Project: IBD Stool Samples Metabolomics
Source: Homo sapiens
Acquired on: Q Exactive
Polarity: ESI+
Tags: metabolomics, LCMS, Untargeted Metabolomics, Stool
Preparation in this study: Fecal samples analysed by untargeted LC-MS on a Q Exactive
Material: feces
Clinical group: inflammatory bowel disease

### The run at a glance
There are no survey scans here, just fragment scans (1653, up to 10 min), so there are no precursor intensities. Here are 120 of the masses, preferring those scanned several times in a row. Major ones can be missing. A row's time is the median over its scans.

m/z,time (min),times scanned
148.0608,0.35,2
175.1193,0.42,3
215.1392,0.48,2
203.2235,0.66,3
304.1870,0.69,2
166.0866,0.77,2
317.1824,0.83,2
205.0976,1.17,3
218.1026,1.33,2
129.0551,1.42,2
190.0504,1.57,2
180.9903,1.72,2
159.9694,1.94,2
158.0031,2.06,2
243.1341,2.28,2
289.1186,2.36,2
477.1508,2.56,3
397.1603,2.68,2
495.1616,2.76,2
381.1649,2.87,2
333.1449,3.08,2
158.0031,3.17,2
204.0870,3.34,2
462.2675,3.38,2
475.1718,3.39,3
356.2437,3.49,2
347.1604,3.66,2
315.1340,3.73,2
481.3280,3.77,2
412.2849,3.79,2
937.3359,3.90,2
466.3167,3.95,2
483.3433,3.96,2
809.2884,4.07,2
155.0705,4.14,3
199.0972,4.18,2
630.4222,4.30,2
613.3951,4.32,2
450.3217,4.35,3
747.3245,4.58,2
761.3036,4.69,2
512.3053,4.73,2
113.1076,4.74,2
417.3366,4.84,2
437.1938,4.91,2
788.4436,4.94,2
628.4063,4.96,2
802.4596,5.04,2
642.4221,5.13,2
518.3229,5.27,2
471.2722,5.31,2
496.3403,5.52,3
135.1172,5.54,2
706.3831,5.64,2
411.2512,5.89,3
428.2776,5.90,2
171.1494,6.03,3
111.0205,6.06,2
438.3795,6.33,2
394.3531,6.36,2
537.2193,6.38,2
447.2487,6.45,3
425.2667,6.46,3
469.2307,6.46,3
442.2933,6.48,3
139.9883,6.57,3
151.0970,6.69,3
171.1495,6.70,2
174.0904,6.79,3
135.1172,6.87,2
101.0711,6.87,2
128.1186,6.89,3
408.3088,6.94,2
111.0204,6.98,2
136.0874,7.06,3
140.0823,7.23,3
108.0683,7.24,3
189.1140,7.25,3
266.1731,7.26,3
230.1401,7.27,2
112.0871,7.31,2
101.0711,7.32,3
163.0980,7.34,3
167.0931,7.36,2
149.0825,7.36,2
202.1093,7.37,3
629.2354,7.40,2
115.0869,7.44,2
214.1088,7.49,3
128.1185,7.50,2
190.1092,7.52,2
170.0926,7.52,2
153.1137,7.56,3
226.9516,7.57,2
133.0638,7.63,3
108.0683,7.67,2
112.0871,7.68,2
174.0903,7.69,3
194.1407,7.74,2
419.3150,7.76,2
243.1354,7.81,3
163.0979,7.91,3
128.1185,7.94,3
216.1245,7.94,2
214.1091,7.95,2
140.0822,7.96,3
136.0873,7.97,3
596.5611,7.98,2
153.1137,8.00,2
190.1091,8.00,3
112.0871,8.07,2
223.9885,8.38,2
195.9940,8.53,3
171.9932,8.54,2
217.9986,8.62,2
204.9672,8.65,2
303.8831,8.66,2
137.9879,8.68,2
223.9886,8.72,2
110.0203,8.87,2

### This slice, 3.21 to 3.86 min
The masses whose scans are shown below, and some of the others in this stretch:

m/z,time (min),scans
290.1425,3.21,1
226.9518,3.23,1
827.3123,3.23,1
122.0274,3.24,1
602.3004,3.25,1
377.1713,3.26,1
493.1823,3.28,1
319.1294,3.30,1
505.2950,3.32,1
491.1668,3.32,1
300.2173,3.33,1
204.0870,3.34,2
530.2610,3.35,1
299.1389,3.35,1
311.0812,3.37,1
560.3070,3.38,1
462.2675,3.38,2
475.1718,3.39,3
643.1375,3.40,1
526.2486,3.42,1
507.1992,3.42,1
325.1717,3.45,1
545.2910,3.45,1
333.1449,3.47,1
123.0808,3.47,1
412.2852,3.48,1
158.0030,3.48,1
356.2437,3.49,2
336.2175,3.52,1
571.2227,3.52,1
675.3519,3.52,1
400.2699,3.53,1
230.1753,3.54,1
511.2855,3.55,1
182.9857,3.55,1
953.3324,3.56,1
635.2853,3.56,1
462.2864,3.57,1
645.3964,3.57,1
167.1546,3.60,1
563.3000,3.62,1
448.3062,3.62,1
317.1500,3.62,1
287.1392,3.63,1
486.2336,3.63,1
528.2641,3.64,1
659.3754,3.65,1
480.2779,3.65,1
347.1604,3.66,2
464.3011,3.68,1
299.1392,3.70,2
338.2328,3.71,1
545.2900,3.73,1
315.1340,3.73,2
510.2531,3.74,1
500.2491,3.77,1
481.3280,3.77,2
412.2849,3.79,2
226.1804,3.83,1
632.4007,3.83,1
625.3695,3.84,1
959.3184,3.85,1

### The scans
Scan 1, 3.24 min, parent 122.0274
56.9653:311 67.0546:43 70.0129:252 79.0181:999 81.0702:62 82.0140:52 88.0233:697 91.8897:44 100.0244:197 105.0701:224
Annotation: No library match. No formula scored well.

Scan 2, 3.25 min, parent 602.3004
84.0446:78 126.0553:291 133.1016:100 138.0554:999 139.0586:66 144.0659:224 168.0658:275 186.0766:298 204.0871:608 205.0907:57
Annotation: Best ion formula, uncertain: C29H48NO10S+.
Peak formulas, by exact mass:
204.0871 = C8H14NO5+
186.0766 = C8H12NO4+
168.0658 = C8H10NO3+
144.0659 = C6H10NO3+
138.0554 = C7H8NO2+
133.1016 = C10H13+
126.0553 = C6H8NO2+
84.0446 = C4H6NO+

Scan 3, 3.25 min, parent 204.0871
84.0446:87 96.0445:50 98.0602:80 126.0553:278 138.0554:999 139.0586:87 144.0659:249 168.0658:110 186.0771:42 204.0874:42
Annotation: The ion is C8H14NO5+.
Peak formulas, by exact mass:
204.0874 = precursor
186.0771 = C8H12NO4+ (H2O lost)
168.0658 = C8H10NO3+ (2 H2O lost)
144.0659 = C6H10NO3+ (C2H4O2 lost)
138.0554 = C7H8NO2+
126.0553 = C6H8NO2+ (C2H6O3 lost)
98.0602 = C5H8NO+
96.0445 = C5H6NO+
84.0446 = C4H6NO+

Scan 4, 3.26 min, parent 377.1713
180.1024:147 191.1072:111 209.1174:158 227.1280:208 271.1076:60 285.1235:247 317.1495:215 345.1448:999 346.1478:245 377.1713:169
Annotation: Likely formula C19H24N2O6 ([M+H]+, ion C19H25N2O6+).
Peak formulas, by exact mass:
377.1713 = precursor
345.1448 = C18H21N2O5+ (CH4O lost)
317.1495 = C17H21N2O4+ (C2H4O2 lost)
285.1235 = C16H17N2O3+ (C3H8O3 lost)
271.1076 = C15H15N2O3+
227.1280 = C12H19O4+
209.1174 = C12H17O3+
191.1072 = C12H15O2+
180.1024 = C10H14NO2+

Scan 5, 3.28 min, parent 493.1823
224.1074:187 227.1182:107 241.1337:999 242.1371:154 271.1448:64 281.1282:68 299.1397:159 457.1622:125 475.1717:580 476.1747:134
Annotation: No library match. Ranked ion formulas (unconfirmed): C23H29N2O10+, score 0.87. The first would be C23H28N2O10 as [M+H]+. Under C23H29N2O10+: assigned product ions: 475.1717 C23H27N2O9+, 457.1622 C23H25N2O8+, 299.1397 C17H19N2O3+, 281.1282 C17H17N2O2+, 271.1448 C16H19N2O2+, 241.1337 C15H17N2O+, 227.1182 C14H15N2O+, 224.1074 C15H14NO+. Losses from the precursor: H2O to 475.1717, 2 H2O to 457.1622.

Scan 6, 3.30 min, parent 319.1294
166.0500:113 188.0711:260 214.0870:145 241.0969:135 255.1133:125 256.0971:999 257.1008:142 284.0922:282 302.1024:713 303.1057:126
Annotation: The ion is C16H19N2O5+.
Peak formulas, by exact mass:
302.1024 = C16H16NO5+ (NH3 lost)
284.0922 = C16H14NO4+ (H2O + NH3 lost)
256.0971 = C15H14NO3+ (CH5NO2 lost)
255.1133 = C15H15N2O2+ (CH2O2 + H2O lost)
241.0969 = C14H13N2O2+ (C2H6O3 lost)
214.0870 = C13H12NO2+
188.0711 = C11H10NO2+
166.0500 = C8H8NO3+
Possible structures for C16H18N2O5 [M+H]+ (probability):
C=CC1=C(C)C(=O)NC1(O)C=C1NC(=O)C(CCC(=O)O)=C1C: 0.08
C=CC1=C(C)C(O)(C=C2NC(=O)C(CCC(=O)O)=C2C)NC1=O: 0.06
none of these: 0.86

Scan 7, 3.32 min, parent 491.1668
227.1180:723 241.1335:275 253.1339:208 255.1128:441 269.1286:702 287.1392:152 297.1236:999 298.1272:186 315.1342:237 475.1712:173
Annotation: Best ion formula, uncertain: C23H27N2O10+.
Peak formulas, by exact mass:
315.1342 = C17H19N2O4+
297.1236 = C17H17N2O3+
287.1392 = C16H19N2O3+
269.1286 = C16H17N2O2+
255.1128 = C15H15N2O2+
253.1339 = C16H17N2O+
241.1335 = C15H17N2O+
227.1180 = C14H15N2O+

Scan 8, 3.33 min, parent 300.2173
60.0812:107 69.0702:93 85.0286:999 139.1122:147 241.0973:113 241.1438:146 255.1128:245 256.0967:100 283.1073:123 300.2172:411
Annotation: acylcarnitine; CAR 9:1; C16H29NO4; [M+H]+.
Peak formulas, by exact mass:
300.2172 = precursor
241.1438 = C13H21O4+ (C3H9N lost)
139.1122 = C9H15O+
85.0286 = C4H5O2+
69.0702 = C5H9+
60.0812 = C3H10N+

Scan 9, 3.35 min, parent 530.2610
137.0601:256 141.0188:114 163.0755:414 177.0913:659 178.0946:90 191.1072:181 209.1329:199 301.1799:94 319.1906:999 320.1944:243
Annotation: Best ion formula, uncertain: C25H40NO11+.
Peak formulas, by exact mass:
319.1906 = C19H27O4+
301.1799 = C19H25O3+
209.1329 = C16H17+
191.1072 = C12H15O2+
177.0913 = C11H13O2+
163.0755 = C10H11O2+
141.0188 = C6H5O4+
137.0601 = C8H9O2+

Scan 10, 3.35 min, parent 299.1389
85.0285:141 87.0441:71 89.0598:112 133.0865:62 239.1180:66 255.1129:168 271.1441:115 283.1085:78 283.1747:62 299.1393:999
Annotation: Best ion formula, uncertain: C17H19N2O3+.
Peak formulas, by exact mass:
299.1393 = precursor
283.1085 = C16H15N2O3+ (CH4 lost)
271.1441 = C16H19N2O2+ (CO lost)
255.1129 = C15H15N2O2+ (C2H4O lost)
239.1180 = C15H15N2O+ (C2H4O2 lost)
87.0441 = C4H7O2+
85.0285 = C4H5O2+
Possible structures for C17H18N2O3 [M+H]+ (probability):
COc1c2c(cc3c(C)cc(=O)n(C)c13)c(C)cc(=O)n2C: 0.14
none of these: 0.86

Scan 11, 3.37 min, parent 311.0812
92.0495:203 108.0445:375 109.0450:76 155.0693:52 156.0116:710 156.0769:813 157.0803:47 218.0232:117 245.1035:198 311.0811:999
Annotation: Sulfadimethoxine, C12H14N4O4S, [M+H]+, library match (level 2). SMILES COc1cc(NS(=O)(=O)c2ccc(N)cc2)nc(OC)n1 Could also be Sulfadoxine (COc1ncnc(NS(=O)(=O)c2ccc(N)cc2)c1OC).
Peak formulas, by exact mass:
311.0811 = precursor
245.1035 = C12H13N4O2+ (H2O2S lost)
218.0232 = C6H8N3O4S+ (C6H7N lost)
156.0769 = C6H10N3O2+
156.0116 = C6H6NO2S+
108.0445 = C6H6NO+
92.0495 = C6H6N+

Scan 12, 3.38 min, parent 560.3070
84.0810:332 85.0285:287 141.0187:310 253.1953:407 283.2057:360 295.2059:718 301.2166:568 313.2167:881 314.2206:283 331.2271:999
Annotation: The ion is C27H46NO11+. Likely class: Steroids and steroid derivatives.
Peak formulas, by exact mass:
331.2271 = C21H31O3+
301.2166 = C20H29O2+
295.2059 = C21H27O+
283.2057 = C20H27O+
253.1953 = C19H25+
141.0187 = C6H5O4+
85.0285 = C4H5O2+

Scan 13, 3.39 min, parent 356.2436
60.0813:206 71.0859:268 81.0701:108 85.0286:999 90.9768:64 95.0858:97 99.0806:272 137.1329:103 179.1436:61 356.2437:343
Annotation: Fragments are those of a acylcarnitine. Mass fits CAR 12:2;O, C19H33NO5, as [M+H]+.
Peak formulas, by exact mass:
356.2437 = precursor
179.1436 = C12H19O+
137.1329 = C10H17+
99.0806 = C6H11O+
95.0858 = C7H11+
85.0286 = C4H5O2+
81.0701 = C6H9+
71.0859 = C5H11+
60.0813 = C3H10N+

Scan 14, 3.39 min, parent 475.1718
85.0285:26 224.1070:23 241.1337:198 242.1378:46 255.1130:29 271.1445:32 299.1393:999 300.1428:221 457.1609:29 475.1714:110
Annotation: The ion is best explained as C23H27N2O9+.
Peak formulas, by exact mass:
475.1714 = precursor
299.1393 = C17H19N2O3+
241.1337 = C15H17N2O+

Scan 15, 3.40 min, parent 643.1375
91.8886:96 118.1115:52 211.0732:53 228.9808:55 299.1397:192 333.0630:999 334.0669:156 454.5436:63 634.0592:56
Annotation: Comes out with scan 11, and the two masses fit one molecule, C12H14N4O4S, as [M+H]+ there and [2M+Na]+ here. [2M+Na]+ of C12H14N4O4S, probably Sulfadimethoxine, COc1cc(NS(=O)(=O)c2ccc(N)cc2)nc(OC)n1. Likely class: Benzene and substituted derivatives. This ion alone may not settle the call.

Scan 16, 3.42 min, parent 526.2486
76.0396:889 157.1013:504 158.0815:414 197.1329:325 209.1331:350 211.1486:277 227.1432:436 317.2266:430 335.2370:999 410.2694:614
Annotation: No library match. No formula scored well. Low-mass fragments fit 158.0815 C7H12NO3+, 157.1013 C12H13+, 76.0396 C2H6NO2+.

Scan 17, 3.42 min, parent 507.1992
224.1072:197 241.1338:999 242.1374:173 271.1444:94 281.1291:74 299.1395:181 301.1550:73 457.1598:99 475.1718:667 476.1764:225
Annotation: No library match. No formula scored well.

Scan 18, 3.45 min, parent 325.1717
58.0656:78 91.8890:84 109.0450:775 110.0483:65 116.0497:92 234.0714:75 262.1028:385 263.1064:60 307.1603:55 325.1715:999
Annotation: C20H21FN2O, [M+H]+: Citalopram or an isomer (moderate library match). CN(C)CCCC1(c2ccc(F)cc2)OCc2cc(C#N)ccc21.
Peak formulas, by exact mass:
325.1715 = precursor
307.1603 = C20H20FN2+ (H2O lost)
262.1028 = C18H13FN+
116.0497 = C8H6N+
109.0450 = C7H6F+

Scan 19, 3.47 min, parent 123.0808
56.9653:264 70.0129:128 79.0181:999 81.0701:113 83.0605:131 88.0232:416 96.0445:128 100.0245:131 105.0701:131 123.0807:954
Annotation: Likely formula C8H10O ([M+H]+, ion C8H11O+).
Peak formulas, by exact mass:
123.0807 = precursor
105.0701 = C8H9+ (H2O lost)
81.0701 = C6H9+ (C2H2O lost)
79.0181 = C5H3O+ (C3H8 lost)

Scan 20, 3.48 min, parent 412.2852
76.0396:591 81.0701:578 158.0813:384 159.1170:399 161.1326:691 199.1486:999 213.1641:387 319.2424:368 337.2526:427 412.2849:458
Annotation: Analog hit: Glycoursodeoxycholic acid | CC(CCC(=O)NCC(=O)O)C1CCC2C3C(O)CC4CC(O)CCC4(C)C3CCC12C | [M+H-2H2O]+ | delta -2.0157 | -H2. (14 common, 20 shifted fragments) That gives C26H38NO3+. The scaffold is a hypothesis.
Peak formulas, by exact mass:
412.2849 = precursor
337.2526 = C24H33O+ (C2H5NO2 lost)
319.2424 = C24H31+ (C2H7NO3 lost)
213.1641 = C16H21+
199.1486 = C15H19+
161.1326 = C12H17+
159.1170 = C12H15+
158.0813 = C7H12NO3+
81.0701 = C6H9+
76.0396 = C2H6NO2+

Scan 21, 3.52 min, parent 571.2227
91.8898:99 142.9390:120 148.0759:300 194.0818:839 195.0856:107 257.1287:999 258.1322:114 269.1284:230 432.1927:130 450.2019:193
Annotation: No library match. Ranked ion formulas (unconfirmed): C28H35N4O7S+, score 0.08.

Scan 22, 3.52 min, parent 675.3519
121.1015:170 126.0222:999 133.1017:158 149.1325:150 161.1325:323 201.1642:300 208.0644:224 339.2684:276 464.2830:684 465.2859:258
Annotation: Likely formula C32H51NO11S ([M+NH4]+, ion C32H55N2O11S+).
Peak formulas, by exact mass:
464.2830 = C26H42NO4S+
339.2684 = C24H35O+
208.0644 = C7H14NO4S+
201.1642 = C15H21+
161.1325 = C12H17+
149.1325 = C11H17+
133.1017 = C10H13+
126.0222 = C2H8NO3S+
121.1015 = C9H13+
Possible structures for C32H51NO11S [M+NH4]+ (probability):
CC(CCC(=O)NCCS(=O)(=O)O)C1CCC2C3CC=C4CC(OC5OC(C(=O)O)C(O)C(O)C5O)CCC4(C)C3CCC12C (in silico): 0.20
none of these: 0.80

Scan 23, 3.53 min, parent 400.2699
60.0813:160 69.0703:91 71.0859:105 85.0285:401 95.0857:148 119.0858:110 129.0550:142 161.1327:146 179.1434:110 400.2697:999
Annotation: [M+H]+ of CAR 14:2;O2, C21H37NO6 (rule-based lipid annotation). The places of the oxygens and of any double bond are not determined.
Peak formulas, by exact mass:
400.2697 = precursor
179.1434 = C12H19O+
161.1327 = C12H17+
129.0550 = C6H9O3+
119.0858 = C9H11+
95.0857 = C7H11+
85.0285 = C4H5O2+
71.0859 = C5H11+
69.0703 = C5H9+
60.0813 = C3H10N+

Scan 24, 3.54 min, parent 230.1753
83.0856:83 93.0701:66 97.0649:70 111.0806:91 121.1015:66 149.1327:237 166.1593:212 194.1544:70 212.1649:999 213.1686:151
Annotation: Likely formula C12H23NO3 ([M+H]+, ion C12H24NO3+).
Peak formulas, by exact mass:
212.1649 = C12H22NO2+ (H2O lost)
194.1544 = C12H20NO+ (2 H2O lost)
166.1593 = C11H20N+ (CH2O2 + H2O lost)
149.1327 = C11H17+
121.1015 = C9H13+
111.0806 = C7H11O+
97.0649 = C6H9O+
93.0701 = C7H9+
83.0856 = C6H11+
Possible structures for C12H23NO3 [M+H]+ (probability):
12-amino-12-oxododecanoic acid, NC(=O)CCCCCCCCCCC(=O)O (in silico): 0.21
none of these: 0.79

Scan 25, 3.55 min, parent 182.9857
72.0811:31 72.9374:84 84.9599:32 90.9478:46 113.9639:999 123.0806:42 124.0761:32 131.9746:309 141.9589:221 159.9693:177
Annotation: Reads as inorganic or metal-containing ion.

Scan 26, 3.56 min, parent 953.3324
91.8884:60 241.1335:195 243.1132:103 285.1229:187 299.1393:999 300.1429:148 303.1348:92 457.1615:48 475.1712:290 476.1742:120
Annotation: Best ion formula, uncertain: C45H53N4O19+.
Peak formulas, by exact mass:
303.1348 = C16H19N2O4+
299.1393 = C17H19N2O3+
285.1229 = C16H17N2O3+
243.1132 = C14H15N2O2+
241.1335 = C15H17N2O+

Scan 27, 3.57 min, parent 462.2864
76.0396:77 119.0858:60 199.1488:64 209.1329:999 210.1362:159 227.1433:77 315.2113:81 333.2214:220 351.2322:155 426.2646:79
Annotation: The ion is C26H40NO6+.
Peak formulas, by exact mass:
426.2646 = C26H36NO4+ (2 H2O lost)
351.2322 = C24H31O2+
333.2214 = C24H29O+
315.2113 = C24H27+
227.1433 = C16H19O+
209.1329 = C16H17+
199.1488 = C15H19+
119.0858 = C9H11+
76.0396 = C2H6NO2+

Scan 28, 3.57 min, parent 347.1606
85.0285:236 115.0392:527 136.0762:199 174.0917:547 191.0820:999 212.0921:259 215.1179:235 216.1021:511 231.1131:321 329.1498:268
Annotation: Best ion formula, uncertain: C18H23N2O5+.
Peak formulas, by exact mass:
329.1498 = C18H21N2O4+ (H2O lost)
231.1131 = C13H15N2O2+
216.1021 = C13H14NO2+
215.1179 = C13H15N2O+
212.0921 = C10H14NO4+
191.0820 = C10H11N2O2+
174.0917 = C11H12NO+
136.0762 = C8H10NO+
115.0392 = C5H7O3+
85.0285 = C4H5O2+

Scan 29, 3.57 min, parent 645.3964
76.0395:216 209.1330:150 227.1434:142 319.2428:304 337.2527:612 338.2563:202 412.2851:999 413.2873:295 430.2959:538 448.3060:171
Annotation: Likely formula C32H53NO11 ([M+NH4]+, ion C32H57N2O11+).

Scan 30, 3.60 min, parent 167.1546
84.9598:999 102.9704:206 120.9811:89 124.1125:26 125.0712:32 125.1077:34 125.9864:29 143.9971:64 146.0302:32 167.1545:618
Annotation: Best ion formula, uncertain: C10H19N2+. The call may need more than this one scan. Much of the strong signal is not assigned to this ion.

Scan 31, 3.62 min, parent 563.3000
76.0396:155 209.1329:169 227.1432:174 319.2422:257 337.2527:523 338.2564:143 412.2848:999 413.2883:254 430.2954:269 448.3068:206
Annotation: The ion is C26H47N2O9S+.

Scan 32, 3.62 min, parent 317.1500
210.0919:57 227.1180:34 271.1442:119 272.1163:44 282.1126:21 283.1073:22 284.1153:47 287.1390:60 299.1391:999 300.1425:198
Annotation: Best ion formula, uncertain: C17H21N2O4+.
Peak formulas, by exact mass:
299.1391 = C17H19N2O3+ (H2O lost)
287.1390 = C16H19N2O3+ (CH2O lost)
271.1442 = C16H19N2O2+ (CH2O2 lost)
210.0919 = C14H12NO+

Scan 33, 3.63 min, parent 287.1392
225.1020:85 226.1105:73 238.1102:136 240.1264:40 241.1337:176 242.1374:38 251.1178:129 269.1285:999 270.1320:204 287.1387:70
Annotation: The ion is C16H19N2O3+.
Peak formulas, by exact mass:
287.1387 = precursor
269.1285 = C16H17N2O2+ (H2O lost)
251.1178 = C16H15N2O+ (2 H2O lost)
241.1337 = C15H17N2O+ (CH2O2 lost)
238.1102 = C15H14N2O+•
225.1020 = C14H13N2O+ (C2H6O2 lost)

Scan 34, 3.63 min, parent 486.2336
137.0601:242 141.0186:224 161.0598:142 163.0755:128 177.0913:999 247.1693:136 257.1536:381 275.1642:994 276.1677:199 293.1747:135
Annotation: Likely formula C23H32O10 ([M+NH4]+, ion C23H36NO10+).
Peak formulas, by exact mass:
293.1747 = C17H25O4+
275.1642 = C17H23O3+
257.1536 = C17H21O2+
247.1693 = C16H23O2+
177.0913 = C11H13O2+
163.0755 = C10H11O2+
161.0598 = C10H9O2+
141.0186 = C6H5O4+
137.0601 = C8H9O2+

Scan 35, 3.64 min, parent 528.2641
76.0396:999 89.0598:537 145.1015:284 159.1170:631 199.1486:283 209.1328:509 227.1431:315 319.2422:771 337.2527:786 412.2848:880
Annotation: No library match. No formula scored well. Low-mass fragments fit 159.1170 C12H15+, 145.1015 C11H13+, 89.0598 C4H9O2+, 76.0396 C2H6NO2+. Commonly read as 89.0598 (polyethylene glycol unit), though other structures fit.

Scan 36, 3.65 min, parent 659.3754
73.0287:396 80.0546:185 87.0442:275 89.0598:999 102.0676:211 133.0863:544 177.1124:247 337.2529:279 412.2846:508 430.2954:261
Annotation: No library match. No formula scored well. Low-mass fragments fit 133.0863 C6H13O3+, 89.0598 C4H9O2+, 87.0442 C4H7O2+, 73.0287 C3H5O2+. Commonly read as 133.0863 (polyethylene glycol unit), 89.0598 (polyethylene glycol unit), though other structures fit.

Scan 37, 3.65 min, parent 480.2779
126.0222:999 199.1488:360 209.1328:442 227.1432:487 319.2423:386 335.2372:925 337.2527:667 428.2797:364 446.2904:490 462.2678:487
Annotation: The ion is C26H42NO5S+.
Peak formulas, by exact mass:
462.2678 = C26H40NO4S+ (H2O lost)
446.2904 = C26H40NO5+ (H2S lost)
428.2797 = C26H38NO4+
337.2527 = C24H33O+
335.2372 = C24H31O+
319.2423 = C24H31+
227.1432 = C16H19O+
209.1328 = C16H17+
199.1488 = C15H19+
126.0222 = C2H8NO3S+

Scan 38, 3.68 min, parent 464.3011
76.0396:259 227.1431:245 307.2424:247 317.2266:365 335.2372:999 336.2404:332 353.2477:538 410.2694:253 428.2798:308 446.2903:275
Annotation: The ion is C26H42NO6+. Likely class: Steroids and steroid derivatives.
Peak formulas, by exact mass:
446.2903 = C26H40NO5+ (H2O lost)
428.2798 = C26H38NO4+ (2 H2O lost)
410.2694 = C26H36NO3+ (3 H2O lost)
353.2477 = C24H33O2+
335.2372 = C24H31O+
317.2266 = C24H29+
307.2424 = C23H31+
227.1431 = C16H19O+
76.0396 = C2H6NO2+

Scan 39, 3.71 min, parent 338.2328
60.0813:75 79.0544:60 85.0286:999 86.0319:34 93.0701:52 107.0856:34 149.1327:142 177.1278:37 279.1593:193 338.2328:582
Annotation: Fragments are those of a acylcarnitine. Mass fits CAR 12:3, C19H31NO4, as [M+H]+.
Peak formulas, by exact mass:
338.2328 = precursor
279.1593 = C16H23O4+ (C3H9N lost)
149.1327 = C11H17+
93.0701 = C7H9+
85.0286 = C4H5O2+
79.0544 = C6H7+
60.0813 = C3H10N+

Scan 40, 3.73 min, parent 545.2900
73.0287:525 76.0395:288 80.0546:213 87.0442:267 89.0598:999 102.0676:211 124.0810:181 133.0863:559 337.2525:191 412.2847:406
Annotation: Best ion formula, uncertain: C30H37N6O4+. A better scan would help confirm this.
Peak formulas, by exact mass:
337.2525 = C24H33O+
87.0442 = C4H7O2+
76.0395 = C2H6NO2+
73.0287 = C3H5O2+

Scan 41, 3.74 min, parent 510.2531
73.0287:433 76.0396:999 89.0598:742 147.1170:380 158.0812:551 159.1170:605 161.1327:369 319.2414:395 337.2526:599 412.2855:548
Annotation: Best ion formula, uncertain: C26H40NO7S+.
Peak formulas, by exact mass:
412.2855 = C26H38NO3+ (H2O4S lost)
337.2526 = C24H33O+
319.2414 = C24H31+
161.1327 = C12H17+
159.1170 = C12H15+
158.0812 = C7H12NO3+
147.1170 = C11H15+
76.0396 = C2H6NO2+
73.0287 = C3H5O2+

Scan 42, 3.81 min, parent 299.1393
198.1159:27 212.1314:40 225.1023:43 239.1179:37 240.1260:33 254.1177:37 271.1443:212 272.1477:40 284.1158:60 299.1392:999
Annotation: The ion is C17H19N2O3+. A better scan would help confirm this.
Peak formulas, by exact mass:
299.1392 = precursor
284.1158 = C16H16N2O3+•
271.1443 = C16H19N2O2+ (CO lost)
254.1177 = C16H16NO2+ (CH3NO lost)
240.1260 = C15H16N2O+•
239.1179 = C15H15N2O+ (C2H4O2 lost)
225.1023 = C14H13N2O+ (C3H6O2 lost)
212.1314 = C14H16N2+•
198.1159 = C13H14N2+•

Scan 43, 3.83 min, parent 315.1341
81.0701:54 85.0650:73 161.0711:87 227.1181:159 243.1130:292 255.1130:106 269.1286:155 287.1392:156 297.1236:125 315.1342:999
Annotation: Likely formula C17H18N2O4 ([M+H]+, ion C17H19N2O4+).
Peak formulas, by exact mass:
315.1342 = precursor
297.1236 = C17H17N2O3+ (H2O lost)
287.1392 = C16H19N2O3+ (CO lost)
269.1286 = C16H17N2O2+ (CH2O2 lost)
255.1130 = C15H15N2O2+ (C2H4O2 lost)
243.1130 = C14H15N2O2+ (C3H4O2 lost)
227.1181 = C14H15N2O+ (C3H4O3 lost)
161.0711 = C9H9N2O+
85.0650 = C5H9O+
81.0701 = C6H9+

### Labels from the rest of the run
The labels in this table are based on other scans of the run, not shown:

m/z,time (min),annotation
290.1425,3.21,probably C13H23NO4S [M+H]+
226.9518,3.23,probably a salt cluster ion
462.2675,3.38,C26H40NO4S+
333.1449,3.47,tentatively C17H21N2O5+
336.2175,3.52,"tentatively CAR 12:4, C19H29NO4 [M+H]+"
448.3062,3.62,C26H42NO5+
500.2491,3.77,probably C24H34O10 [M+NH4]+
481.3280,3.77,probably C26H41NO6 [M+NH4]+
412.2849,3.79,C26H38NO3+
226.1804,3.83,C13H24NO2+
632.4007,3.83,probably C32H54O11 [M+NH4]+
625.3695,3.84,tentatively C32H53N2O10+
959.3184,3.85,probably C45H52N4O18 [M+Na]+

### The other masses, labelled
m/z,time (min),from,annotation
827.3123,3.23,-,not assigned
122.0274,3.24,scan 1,not assigned
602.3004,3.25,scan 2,tentatively C29H48NO10S+
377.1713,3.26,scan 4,probably C19H24N2O6 [M+H]+
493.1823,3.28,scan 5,not assigned
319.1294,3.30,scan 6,C16H19N2O5+
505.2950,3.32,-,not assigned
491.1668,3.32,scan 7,tentatively C23H27N2O10+
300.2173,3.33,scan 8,"CAR 9:1, C16H29NO4 [M+H]+"
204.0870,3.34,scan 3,C8H14NO5+
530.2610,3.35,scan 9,tentatively C25H40NO11+
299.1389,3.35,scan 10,tentatively C17H19N2O3+
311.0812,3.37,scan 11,"putatively Sulfadimethoxine or an isomer, C12H14N4O4S [M+H]+, often an added standard"
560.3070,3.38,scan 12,C27H46NO11+
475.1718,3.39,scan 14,C23H27N2O9+
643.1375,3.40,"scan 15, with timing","probably [2M+Na]+ of the molecule that gives 311.0812 (putatively Sulfadimethoxine or an isomer), often an added standard"
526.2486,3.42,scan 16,not assigned
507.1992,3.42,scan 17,not assigned
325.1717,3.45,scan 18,"tentatively Citalopram or an isomer, C20H21FN2O [M+H]+"
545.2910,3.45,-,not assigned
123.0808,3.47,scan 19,probably C8H10O [M+H]+
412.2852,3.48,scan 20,C26H38NO3+
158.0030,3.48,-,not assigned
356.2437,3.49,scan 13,"CAR 12:2;O, C19H33NO5 [M+H]+"
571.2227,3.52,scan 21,not assigned
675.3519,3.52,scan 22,probably C32H51NO11S [M+NH4]+
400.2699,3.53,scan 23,"CAR 14:2;O2, C21H37NO6 [M+H]+"
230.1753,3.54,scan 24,probably C12H23NO3 [M+H]+
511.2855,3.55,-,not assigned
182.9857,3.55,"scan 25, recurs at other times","probably an inorganic or metal-containing ion (perhaps background, or a peak's tail)"
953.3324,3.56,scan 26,tentatively C45H53N4O19+
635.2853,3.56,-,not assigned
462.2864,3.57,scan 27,C26H40NO6+
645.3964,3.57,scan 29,probably C32H53NO11 [M+NH4]+
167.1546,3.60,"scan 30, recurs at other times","tentatively C10H19N2+ (the spectrum may be mixed) (perhaps background, or a peak's tail)"
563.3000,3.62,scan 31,probably C26H47N2O9S+
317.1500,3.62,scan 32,tentatively C17H21N2O4+
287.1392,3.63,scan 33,C16H19N2O3+
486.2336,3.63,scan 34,probably C23H32O10 [M+NH4]+
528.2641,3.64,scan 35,not assigned
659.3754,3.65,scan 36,not assigned
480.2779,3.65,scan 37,C26H42NO5S+
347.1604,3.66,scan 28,tentatively C18H23N2O5+
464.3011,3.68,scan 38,C26H42NO6+
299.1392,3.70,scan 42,probably C17H19N2O3+
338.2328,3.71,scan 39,"CAR 12:3, C19H31NO4 [M+H]+"
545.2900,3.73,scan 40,tentatively C30H37N6O4+
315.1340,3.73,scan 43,probably C17H18N2O4 [M+H]+
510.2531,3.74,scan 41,tentatively C26H40NO7S+

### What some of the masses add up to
- At 3.37 min, 2 masses probably come from one molecule, putatively Sulfadimethoxine or an isomer (C12H14N4O4S), often an added standard: 311.0812 [M+H]+ and 643.1375 [2M+Na]+.